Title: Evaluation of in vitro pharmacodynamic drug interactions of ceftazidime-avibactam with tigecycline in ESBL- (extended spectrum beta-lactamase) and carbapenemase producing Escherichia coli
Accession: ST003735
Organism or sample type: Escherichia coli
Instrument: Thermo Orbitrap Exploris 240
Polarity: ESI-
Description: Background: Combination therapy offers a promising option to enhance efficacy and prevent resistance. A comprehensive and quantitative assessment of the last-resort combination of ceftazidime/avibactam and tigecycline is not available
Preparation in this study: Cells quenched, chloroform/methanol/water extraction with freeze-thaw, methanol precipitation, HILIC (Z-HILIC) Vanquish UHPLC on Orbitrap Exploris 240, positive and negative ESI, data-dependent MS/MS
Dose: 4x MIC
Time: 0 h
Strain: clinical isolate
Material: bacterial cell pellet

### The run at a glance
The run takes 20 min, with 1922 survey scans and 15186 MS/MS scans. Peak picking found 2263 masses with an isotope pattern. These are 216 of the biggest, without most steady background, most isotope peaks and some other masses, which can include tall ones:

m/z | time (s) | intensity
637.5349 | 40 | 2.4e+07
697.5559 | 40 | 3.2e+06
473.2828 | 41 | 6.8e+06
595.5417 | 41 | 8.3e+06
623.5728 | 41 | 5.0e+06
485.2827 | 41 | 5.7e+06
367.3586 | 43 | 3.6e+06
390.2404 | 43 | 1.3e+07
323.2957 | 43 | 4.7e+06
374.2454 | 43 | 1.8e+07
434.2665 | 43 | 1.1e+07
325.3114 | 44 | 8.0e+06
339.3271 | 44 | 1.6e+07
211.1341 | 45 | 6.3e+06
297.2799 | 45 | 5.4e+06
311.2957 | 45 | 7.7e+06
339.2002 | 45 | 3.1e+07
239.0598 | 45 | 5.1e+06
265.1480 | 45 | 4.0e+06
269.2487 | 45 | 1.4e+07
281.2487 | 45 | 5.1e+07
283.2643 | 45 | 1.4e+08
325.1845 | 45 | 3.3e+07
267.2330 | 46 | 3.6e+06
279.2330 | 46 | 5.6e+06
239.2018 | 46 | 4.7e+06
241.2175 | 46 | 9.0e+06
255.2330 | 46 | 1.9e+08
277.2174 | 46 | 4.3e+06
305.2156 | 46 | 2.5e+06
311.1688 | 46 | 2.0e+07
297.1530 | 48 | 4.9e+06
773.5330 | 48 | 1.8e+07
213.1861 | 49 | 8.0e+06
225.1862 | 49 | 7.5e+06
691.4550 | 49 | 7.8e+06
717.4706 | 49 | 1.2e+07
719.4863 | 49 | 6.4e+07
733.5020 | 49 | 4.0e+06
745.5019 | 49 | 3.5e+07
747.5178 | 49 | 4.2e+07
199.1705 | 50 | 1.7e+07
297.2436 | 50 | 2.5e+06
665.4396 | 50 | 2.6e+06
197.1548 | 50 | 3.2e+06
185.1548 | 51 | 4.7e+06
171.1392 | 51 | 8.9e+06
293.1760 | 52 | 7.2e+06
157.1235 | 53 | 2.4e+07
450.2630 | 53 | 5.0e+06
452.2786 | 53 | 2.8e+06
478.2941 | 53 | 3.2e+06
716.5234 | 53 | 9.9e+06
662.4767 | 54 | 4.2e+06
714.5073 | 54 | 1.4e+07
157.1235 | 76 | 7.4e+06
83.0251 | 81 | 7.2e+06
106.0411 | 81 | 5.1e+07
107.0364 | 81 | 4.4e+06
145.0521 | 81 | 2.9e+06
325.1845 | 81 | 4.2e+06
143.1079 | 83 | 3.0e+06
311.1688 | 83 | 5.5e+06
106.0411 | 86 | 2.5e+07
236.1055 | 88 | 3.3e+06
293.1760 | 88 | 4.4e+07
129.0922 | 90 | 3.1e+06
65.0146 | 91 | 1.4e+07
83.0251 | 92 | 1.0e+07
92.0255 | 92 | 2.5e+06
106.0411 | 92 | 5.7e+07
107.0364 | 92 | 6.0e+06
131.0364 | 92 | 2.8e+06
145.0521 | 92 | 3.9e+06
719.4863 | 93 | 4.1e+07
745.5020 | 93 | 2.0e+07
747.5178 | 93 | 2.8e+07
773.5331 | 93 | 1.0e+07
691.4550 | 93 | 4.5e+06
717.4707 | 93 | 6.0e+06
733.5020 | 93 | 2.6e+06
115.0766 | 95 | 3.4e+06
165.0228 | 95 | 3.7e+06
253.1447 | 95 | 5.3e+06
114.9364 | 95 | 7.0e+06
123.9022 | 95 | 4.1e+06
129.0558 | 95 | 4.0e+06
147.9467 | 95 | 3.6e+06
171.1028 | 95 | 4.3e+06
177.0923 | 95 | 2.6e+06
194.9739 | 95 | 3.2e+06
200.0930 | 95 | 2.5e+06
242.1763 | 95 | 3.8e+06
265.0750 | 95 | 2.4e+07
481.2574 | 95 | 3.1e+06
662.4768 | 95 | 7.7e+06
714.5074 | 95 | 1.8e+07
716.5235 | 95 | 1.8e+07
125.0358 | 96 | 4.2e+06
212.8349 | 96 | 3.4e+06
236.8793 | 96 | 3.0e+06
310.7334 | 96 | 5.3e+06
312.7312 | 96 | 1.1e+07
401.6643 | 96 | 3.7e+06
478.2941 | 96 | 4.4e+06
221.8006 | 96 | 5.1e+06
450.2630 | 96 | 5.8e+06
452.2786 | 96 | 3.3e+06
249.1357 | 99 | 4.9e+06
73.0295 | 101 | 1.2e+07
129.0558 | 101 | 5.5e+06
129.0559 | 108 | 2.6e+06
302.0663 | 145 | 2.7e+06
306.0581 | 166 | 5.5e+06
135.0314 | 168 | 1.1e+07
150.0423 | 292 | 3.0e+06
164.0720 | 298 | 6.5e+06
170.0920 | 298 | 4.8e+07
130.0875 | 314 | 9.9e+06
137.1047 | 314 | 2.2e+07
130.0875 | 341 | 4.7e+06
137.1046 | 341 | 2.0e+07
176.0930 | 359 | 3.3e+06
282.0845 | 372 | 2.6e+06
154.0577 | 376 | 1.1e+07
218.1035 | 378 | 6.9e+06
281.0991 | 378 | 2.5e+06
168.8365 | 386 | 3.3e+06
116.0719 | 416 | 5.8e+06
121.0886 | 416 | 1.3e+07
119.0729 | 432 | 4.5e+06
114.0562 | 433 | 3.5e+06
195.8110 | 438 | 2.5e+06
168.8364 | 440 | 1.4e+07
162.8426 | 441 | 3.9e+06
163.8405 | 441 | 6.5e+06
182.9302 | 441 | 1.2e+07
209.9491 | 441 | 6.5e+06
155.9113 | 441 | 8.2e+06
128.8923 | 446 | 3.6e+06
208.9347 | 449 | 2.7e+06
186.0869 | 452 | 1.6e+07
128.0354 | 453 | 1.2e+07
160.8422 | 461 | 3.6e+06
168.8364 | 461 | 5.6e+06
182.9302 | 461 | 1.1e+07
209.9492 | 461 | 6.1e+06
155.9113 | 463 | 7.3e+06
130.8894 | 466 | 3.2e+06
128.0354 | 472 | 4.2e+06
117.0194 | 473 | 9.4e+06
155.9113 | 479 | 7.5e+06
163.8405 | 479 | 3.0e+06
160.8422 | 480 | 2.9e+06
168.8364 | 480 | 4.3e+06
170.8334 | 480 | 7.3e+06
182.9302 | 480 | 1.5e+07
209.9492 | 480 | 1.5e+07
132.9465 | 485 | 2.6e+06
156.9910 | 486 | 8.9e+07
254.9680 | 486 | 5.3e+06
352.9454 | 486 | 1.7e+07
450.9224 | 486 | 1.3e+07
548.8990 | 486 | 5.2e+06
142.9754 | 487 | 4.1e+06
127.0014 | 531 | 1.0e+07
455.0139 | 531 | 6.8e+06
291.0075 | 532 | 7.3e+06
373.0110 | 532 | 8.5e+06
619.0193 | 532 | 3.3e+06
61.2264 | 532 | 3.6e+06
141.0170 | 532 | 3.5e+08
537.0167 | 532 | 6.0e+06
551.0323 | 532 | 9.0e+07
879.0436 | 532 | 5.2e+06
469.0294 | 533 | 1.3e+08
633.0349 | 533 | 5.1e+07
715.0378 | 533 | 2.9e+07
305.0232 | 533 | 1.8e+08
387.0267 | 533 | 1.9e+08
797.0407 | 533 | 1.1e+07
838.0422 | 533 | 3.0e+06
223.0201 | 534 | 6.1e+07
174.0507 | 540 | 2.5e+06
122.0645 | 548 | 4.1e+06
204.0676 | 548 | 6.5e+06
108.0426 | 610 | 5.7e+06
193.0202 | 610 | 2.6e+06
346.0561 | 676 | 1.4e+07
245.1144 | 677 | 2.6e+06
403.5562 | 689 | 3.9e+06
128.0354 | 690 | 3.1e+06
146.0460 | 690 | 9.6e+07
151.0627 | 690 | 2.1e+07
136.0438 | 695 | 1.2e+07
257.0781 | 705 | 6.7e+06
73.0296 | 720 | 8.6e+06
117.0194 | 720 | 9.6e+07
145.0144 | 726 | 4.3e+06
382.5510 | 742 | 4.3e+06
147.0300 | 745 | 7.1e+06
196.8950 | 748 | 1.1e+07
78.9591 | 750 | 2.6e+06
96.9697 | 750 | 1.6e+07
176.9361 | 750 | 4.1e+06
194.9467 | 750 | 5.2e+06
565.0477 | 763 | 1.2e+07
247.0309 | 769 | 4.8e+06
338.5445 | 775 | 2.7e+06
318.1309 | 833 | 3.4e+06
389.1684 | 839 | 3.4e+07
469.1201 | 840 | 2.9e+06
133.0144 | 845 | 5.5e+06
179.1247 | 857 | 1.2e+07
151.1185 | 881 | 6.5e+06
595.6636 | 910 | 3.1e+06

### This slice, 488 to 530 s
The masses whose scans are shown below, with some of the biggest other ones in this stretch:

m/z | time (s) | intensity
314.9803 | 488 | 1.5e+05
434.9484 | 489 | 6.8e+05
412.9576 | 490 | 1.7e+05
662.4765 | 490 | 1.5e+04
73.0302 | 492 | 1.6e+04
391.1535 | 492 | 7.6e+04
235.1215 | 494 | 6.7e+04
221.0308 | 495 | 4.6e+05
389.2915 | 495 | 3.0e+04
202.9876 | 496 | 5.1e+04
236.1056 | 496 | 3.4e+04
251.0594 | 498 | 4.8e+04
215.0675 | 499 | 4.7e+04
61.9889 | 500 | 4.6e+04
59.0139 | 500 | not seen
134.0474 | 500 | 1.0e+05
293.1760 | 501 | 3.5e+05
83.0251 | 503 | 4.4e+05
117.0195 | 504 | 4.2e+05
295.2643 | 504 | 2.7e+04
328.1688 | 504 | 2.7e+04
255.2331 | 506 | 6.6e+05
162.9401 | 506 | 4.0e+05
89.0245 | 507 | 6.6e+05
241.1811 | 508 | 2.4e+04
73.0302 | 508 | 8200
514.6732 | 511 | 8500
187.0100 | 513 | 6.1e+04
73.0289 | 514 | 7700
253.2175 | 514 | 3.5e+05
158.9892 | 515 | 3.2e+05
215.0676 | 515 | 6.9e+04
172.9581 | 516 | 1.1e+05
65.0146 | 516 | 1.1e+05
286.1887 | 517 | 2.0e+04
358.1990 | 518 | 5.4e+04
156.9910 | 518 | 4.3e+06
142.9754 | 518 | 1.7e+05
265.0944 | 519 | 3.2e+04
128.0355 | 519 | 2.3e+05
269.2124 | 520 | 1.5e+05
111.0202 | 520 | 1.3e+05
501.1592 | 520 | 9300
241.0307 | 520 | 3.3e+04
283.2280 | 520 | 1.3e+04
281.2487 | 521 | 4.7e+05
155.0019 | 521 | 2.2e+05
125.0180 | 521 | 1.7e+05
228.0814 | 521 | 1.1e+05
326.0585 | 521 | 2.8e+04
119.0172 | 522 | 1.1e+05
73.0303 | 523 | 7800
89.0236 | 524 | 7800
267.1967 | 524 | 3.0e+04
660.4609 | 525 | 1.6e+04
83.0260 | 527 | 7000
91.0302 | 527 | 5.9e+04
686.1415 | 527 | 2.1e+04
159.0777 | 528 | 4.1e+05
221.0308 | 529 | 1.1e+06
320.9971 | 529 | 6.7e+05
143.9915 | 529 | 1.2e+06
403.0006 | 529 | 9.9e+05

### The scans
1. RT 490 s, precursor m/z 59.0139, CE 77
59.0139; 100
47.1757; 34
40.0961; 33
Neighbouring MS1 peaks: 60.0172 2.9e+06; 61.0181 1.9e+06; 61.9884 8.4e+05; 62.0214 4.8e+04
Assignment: Ion formula C2H3O2-; adduct and structure open. A better scan would help confirm this.

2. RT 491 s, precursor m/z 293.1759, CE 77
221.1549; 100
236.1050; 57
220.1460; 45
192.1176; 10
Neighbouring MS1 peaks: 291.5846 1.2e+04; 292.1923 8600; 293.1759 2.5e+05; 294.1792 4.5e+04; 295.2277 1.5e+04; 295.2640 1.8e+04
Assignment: Likely formula C17H26O4 ([M-H]-, ion C17H25O4-).
Peak formulas, by exact mass: 221.1549 C14H21O2-; 236.1050 C13H16O4-•
Chance of each structure for C17H26O4 [M-H]-: CC(C)(C)C1=CC(O)(CCC(=O)O)C=C(C(C)(C)C)C1=O: 0.36; CCOC(=O)C1=CC(O)(C(C)(C)C)C(=O)C(C(C)(C)C)=C1: 0.04; (3,5-ditert-butyl-4-hydroxyphenyl) 3-hydroxypropanoate, CC(C)(C)c1cc(OC(=O)CCO)cc(C(C)(C)C)c1O: 0.04; something else: 0.56

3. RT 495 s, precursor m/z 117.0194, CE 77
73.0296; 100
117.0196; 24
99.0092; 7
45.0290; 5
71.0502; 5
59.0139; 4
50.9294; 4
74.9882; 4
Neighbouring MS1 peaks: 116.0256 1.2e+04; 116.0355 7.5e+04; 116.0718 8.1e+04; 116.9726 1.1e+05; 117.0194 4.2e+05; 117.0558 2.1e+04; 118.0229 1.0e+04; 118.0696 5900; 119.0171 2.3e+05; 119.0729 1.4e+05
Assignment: [M-H]- of C4H6O4, probably Succinic acid, O=C(O)CCC(=O)O.
Peak formulas, by exact mass: 59.0139 C2H3O2- acetate or sugar cross-ring ion; 73.0296 C3H5O2-; 99.0092 C4H3O3-; 117.0196 precursor
Chance of each structure for C4H6O4 [M-H]-: Succinic acid, O=C(O)CCC(=O)O: 0.77; something else: 0.23

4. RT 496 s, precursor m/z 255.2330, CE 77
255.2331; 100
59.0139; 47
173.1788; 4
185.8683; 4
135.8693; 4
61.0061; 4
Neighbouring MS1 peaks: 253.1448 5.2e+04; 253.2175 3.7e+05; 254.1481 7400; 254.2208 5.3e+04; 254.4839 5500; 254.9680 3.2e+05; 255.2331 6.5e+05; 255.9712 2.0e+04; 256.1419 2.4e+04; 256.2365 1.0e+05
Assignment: Ion formula C16H31O2-; adduct and structure open.
Peak formulas, by exact mass: 59.0139 C2H3O2-; 255.2331 precursor
Chance of each structure for C16H32O2 [M-H]-: tetradecan-2-yl acetate, CCCCCCCCCCCCC(C)OC(C)=O: 0.14; tetradecan-6-yl acetate, CCCCCCCCC(CCCCC)OC(C)=O: 0.06; Tetradecyl acetate, CCCCCCCCCCCCCCOC(C)=O: 0.06; tetradecan-7-yl acetate, CCCCCCCC(CCCCCC)OC(C)=O: 0.05; something else: 0.69

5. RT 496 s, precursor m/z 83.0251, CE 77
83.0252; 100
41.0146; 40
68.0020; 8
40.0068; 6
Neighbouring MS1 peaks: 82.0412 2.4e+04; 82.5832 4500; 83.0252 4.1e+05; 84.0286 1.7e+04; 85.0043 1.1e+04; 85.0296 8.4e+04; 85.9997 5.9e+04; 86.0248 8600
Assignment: Likely formula C3H4N2O ([M-H]-, ion C3H3N2O-).
Peak formulas, by exact mass: 68.0020 C2N2O-•; 83.0252 precursor
Chance of each structure for C3H4N2O [M-H]-: N-cyanoacetamide, CC(=O)NC#N: 0.43; something else: 0.57

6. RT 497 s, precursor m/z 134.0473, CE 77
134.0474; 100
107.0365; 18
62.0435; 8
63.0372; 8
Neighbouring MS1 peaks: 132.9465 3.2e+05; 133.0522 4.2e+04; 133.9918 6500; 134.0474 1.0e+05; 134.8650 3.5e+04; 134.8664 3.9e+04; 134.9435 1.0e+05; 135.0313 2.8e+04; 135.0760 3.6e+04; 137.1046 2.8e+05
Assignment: Ion formula C5H4N5-; adduct and structure open.
Peak formulas, by exact mass: 107.0365 C4H3N4-; 134.0474 precursor

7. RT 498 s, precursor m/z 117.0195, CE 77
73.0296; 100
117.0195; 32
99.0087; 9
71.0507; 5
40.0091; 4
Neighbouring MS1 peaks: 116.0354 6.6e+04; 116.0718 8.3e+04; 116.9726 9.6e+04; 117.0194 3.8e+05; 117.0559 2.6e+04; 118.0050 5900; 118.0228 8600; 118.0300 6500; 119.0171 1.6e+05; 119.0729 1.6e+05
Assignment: [M-H]- of C4H6O4, probably Succinic acid, O=C(O)CCC(=O)O.
Peak formulas, by exact mass: 73.0296 C3H5O2-; 99.0087 C4H3O3-; 117.0195 precursor
Chance of each structure for C4H6O4 [M-H]-: Succinic acid, O=C(O)CCC(=O)O: 0.78; something else: 0.22

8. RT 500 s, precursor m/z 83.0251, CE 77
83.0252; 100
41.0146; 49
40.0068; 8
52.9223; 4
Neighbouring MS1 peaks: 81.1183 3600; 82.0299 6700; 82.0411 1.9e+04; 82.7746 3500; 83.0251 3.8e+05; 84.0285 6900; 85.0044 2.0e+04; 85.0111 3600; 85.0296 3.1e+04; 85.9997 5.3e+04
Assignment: Ion formula C3H3N2O-; adduct and structure open.
Chance of each structure for C3H4N2O [M-H]-: 1,3-Dihydroimidazol-2-one, O=c1[nH]cc[nH]1: 0.28; Cyanoacetamide, N#CCC(N)=O: 0.05; 4H-1,3-oxazol-5-imine, N=C1CN=CO1: 0.04; something else: 0.63

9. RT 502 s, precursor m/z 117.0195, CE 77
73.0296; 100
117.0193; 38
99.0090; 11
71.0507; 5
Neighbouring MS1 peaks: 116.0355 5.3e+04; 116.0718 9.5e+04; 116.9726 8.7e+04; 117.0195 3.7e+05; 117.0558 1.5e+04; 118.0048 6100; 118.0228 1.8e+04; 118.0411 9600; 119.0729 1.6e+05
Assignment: [M-H]- of C4H6O4, probably Succinic acid, O=C(O)CCC(=O)O.
Peak formulas, by exact mass: 73.0296 C3H5O2-; 99.0090 C4H3O3-; 117.0193 precursor
Chance of each structure for C4H6O4 [M-H]-: Succinic acid, O=C(O)CCC(=O)O: 0.78; something else: 0.22

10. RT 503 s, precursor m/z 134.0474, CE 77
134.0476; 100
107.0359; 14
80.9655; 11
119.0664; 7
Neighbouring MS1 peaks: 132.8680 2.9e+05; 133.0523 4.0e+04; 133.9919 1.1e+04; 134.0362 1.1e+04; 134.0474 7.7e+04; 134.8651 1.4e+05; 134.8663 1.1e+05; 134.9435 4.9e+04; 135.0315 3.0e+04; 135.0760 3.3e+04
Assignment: Ion formula C5H4N5-; adduct and structure open.

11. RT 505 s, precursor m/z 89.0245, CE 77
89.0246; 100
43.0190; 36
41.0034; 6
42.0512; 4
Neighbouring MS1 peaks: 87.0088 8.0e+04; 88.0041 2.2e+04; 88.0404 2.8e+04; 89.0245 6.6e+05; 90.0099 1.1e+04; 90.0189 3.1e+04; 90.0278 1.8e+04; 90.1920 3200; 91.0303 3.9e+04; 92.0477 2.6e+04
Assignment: Ion formula C3H5O3-; adduct and structure open.
Peak formulas, by exact mass: 41.0034 C2HO-; 43.0190 C2H3O-; 89.0246 precursor

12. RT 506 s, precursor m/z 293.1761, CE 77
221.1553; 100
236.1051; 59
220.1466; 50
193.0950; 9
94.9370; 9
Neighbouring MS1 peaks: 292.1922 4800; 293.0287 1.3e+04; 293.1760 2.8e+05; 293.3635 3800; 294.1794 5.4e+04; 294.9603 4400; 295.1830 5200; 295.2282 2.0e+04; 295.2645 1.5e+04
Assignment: Ion formula C17H25O4-; adduct and structure open. Class: Prenol lipids.
Peak formulas, by exact mass: 220.1466 C14H20O2-•; 221.1553 C14H21O2-; 236.1051 C13H16O4-•

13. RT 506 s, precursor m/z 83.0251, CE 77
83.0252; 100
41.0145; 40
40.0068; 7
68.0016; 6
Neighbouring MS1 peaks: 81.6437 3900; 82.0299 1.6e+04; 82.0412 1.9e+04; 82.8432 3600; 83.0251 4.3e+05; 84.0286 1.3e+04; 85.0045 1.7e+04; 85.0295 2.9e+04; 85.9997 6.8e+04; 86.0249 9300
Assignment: Likely formula C3H4N2O ([M-H]-, ion C3H3N2O-).
Peak formulas, by exact mass: 68.0016 C2N2O-•; 83.0252 precursor
Chance of each structure for C3H4N2O [M-H]-: N-cyanoacetamide, CC(=O)NC#N: 0.43; something else: 0.57

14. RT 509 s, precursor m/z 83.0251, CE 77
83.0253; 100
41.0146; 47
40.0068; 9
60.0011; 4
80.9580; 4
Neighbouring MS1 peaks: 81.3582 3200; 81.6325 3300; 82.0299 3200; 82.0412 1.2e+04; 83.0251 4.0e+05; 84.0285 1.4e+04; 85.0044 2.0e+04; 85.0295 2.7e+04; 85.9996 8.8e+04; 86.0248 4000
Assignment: Ion formula C3H3N2O-; adduct and structure open.
Chance of each structure for C3H4N2O [M-H]-: 1,3-Dihydroimidazol-2-one, O=c1[nH]cc[nH]1: 0.28; 4H-1,3-oxazol-5-imine, N=C1CN=CO1: 0.05; Cyanoacetamide, N#CCC(N)=O: 0.04; something else: 0.63

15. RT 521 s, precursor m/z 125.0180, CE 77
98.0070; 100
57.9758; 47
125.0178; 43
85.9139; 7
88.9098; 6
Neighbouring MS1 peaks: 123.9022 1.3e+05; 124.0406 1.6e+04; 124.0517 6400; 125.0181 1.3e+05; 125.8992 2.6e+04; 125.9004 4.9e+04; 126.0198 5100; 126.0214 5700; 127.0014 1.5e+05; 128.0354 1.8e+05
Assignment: Likely formula C5H6N2S ([M-H]-, ion C5H5N2S-).
Peak formulas, by exact mass: 57.9758 CNS-; 98.0070 C4H4NS-; 125.0178 precursor
Chance of each structure for C5H6N2S [M-H]-: 2-(Methylthio)pyrazine, CSc1cnccn1: 0.28; something else: 0.72

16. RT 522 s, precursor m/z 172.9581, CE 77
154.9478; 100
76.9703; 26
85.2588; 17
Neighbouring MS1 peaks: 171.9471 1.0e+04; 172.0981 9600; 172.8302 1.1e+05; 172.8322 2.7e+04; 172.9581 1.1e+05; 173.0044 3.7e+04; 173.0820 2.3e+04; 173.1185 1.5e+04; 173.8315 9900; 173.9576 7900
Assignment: Ion formula probably C2H5O5S2-. A better scan would help confirm this. The spectrum may be mixed.
Peak formulas, by exact mass: 76.9703 CHO2S-; 154.9478 C2H3O4S2-

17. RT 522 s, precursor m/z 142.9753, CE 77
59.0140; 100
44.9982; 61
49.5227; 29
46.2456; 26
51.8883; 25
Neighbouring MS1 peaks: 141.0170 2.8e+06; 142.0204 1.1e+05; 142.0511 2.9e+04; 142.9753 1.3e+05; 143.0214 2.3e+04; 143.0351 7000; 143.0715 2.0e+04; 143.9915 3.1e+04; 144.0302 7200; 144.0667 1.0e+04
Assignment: Likely salt cluster ion: C3H4O4K-.

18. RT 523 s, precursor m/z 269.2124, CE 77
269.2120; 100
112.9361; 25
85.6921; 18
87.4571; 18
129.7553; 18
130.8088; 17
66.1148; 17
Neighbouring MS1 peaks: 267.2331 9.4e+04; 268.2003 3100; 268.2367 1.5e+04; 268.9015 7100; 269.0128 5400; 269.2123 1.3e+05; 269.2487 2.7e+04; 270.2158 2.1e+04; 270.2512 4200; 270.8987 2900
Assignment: Ion formula probably C16H29O3-. A better scan would help confirm this.

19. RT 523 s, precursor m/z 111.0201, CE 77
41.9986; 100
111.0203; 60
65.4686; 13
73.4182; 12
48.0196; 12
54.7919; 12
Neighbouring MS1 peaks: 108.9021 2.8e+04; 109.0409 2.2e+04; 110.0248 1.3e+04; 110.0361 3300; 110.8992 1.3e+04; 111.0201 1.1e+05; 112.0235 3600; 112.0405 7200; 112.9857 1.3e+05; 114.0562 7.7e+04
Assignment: Ion formula C4H3N2O2-; adduct and structure open. A better scan would help confirm this.
Peak formulas, by exact mass: 41.9986 CNO-; 111.0203 precursor

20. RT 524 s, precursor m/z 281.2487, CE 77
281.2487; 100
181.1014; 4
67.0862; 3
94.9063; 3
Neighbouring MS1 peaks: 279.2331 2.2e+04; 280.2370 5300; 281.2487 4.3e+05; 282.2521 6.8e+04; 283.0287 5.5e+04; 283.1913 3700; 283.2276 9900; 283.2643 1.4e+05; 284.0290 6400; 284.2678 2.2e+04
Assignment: Ion formula C18H33O2-; adduct and structure open.

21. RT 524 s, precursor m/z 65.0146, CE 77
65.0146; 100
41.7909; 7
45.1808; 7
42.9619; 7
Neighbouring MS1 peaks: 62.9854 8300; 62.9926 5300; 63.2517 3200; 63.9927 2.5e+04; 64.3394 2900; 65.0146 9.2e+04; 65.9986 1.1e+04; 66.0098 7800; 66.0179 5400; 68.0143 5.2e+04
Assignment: Ion formula C3HN2-; adduct and structure open. Another ion of the same compound would help confirm this.

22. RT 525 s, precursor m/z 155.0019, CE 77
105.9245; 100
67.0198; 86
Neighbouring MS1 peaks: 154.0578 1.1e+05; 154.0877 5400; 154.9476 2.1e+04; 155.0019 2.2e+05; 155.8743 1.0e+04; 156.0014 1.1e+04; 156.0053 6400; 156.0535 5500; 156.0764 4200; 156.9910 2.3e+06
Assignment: Ion formula probably C3H7O5S-. A better scan would help confirm this. Much of the strong signal is not assigned to this ion.

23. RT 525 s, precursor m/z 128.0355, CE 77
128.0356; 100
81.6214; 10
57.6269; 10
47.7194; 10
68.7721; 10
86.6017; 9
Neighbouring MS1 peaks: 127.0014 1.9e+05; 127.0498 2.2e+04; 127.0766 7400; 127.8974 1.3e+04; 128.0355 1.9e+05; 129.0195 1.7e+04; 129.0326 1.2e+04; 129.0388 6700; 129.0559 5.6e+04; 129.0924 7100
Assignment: Ion formula C5H6NO3-; adduct and structure open. A better scan would help confirm this.

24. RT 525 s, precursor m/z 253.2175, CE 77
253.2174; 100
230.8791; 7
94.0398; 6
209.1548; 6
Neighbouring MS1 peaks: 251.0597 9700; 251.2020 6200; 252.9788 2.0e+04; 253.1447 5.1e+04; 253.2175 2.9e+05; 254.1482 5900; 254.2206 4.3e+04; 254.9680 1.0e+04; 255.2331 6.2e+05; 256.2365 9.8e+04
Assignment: Likely formula C16H30O2 ([M-H]-, ion C16H29O2-).

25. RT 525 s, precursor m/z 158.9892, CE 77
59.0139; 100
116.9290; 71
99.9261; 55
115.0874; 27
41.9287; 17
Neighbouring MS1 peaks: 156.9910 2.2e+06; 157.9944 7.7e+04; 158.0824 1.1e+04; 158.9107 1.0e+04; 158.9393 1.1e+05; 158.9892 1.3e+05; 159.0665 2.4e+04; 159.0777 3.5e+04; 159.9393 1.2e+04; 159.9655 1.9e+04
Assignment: No formula scored well. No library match. The spectrum may be mixed.

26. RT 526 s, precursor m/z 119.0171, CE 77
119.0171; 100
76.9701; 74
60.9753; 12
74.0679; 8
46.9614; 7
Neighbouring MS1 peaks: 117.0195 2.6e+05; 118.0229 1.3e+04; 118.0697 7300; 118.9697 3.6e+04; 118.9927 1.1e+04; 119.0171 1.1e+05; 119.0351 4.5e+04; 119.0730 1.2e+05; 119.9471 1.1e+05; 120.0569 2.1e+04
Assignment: Ion formula probably C4H7O2S-. A better scan would help confirm this. The spectrum may be mixed.
Peak formulas, by exact mass: 60.9753 CHOS-; 76.9701 CHO2S-; 119.0171 precursor
Chance of each structure for C4H8O2S [M-H]-: Allyl methyl sulfone, C=CCS(C)(=O)=O: 0.10; something else: 0.90

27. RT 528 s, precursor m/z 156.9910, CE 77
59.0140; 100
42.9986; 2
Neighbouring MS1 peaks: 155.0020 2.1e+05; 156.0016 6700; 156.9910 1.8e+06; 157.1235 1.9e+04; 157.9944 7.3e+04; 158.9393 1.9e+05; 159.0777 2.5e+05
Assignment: Precursor loses H3PO4 to 59.0140. No formula scored well. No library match.

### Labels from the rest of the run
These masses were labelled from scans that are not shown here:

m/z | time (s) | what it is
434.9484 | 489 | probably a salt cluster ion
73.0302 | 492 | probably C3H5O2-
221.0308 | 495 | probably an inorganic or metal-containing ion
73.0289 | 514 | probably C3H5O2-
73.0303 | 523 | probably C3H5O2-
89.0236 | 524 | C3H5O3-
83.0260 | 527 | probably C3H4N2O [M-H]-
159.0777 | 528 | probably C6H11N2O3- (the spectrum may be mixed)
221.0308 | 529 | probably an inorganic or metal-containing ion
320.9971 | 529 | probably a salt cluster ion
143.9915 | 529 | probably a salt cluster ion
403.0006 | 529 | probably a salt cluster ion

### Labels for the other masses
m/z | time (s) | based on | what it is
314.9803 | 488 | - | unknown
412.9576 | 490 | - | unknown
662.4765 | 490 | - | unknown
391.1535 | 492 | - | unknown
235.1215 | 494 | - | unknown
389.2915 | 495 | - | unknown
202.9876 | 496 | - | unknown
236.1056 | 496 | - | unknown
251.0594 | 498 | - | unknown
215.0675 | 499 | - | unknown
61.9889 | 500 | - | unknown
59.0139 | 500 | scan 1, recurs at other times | probably C2H3O2- (not in the survey scan, so doubtful) (perhaps background, or a peak's tail)
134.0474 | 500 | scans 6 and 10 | C5H4N5-
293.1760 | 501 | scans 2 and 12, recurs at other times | probably C17H26O4 [M-H]- (perhaps background, or a peak's tail)
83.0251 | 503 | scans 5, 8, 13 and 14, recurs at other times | probably C3H4N2O [M-H]- (perhaps background, or a peak's tail)
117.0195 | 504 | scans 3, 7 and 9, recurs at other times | likely Succinic acid, C4H6O4 [M-H]- (perhaps background, or a peak's tail)
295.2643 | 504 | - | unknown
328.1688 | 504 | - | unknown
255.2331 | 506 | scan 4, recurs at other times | C16H31O2- (perhaps background, or a peak's tail)
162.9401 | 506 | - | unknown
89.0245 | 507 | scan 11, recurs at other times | C3H5O3- (perhaps background, or a peak's tail)
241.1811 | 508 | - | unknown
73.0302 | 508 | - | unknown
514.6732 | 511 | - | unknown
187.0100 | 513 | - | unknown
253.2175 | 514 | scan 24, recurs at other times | probably C16H30O2 [M-H]- (perhaps background, or a peak's tail)
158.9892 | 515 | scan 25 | unknown
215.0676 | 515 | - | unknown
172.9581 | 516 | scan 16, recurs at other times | tentatively C2H5O5S2- (the spectrum may be mixed) (perhaps background, or a peak's tail)
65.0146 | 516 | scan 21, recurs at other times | probably C3HN2- (perhaps background, or a peak's tail)
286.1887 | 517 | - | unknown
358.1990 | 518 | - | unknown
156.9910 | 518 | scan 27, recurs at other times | unknown (perhaps background, or a peak's tail)
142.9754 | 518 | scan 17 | probably a salt cluster ion
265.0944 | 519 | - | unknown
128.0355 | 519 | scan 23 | probably C5H6NO3-
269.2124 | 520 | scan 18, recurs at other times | tentatively C16H29O3- (perhaps background, or a peak's tail)
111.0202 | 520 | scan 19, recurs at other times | probably C4H3N2O2- (perhaps background, or a peak's tail)
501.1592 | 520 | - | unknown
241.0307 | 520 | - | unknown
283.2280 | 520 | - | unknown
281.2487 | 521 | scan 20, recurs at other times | probably C18H33O2- (perhaps background, or a peak's tail)
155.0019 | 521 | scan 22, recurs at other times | tentatively C3H7O5S- (the spectrum may be mixed) (perhaps background, or a peak's tail)
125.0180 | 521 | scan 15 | probably C5H6N2S [M-H]-
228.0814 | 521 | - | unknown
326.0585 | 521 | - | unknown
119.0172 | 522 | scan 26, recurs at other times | tentatively C4H7O2S- (the spectrum may be mixed) (perhaps background, or a peak's tail)
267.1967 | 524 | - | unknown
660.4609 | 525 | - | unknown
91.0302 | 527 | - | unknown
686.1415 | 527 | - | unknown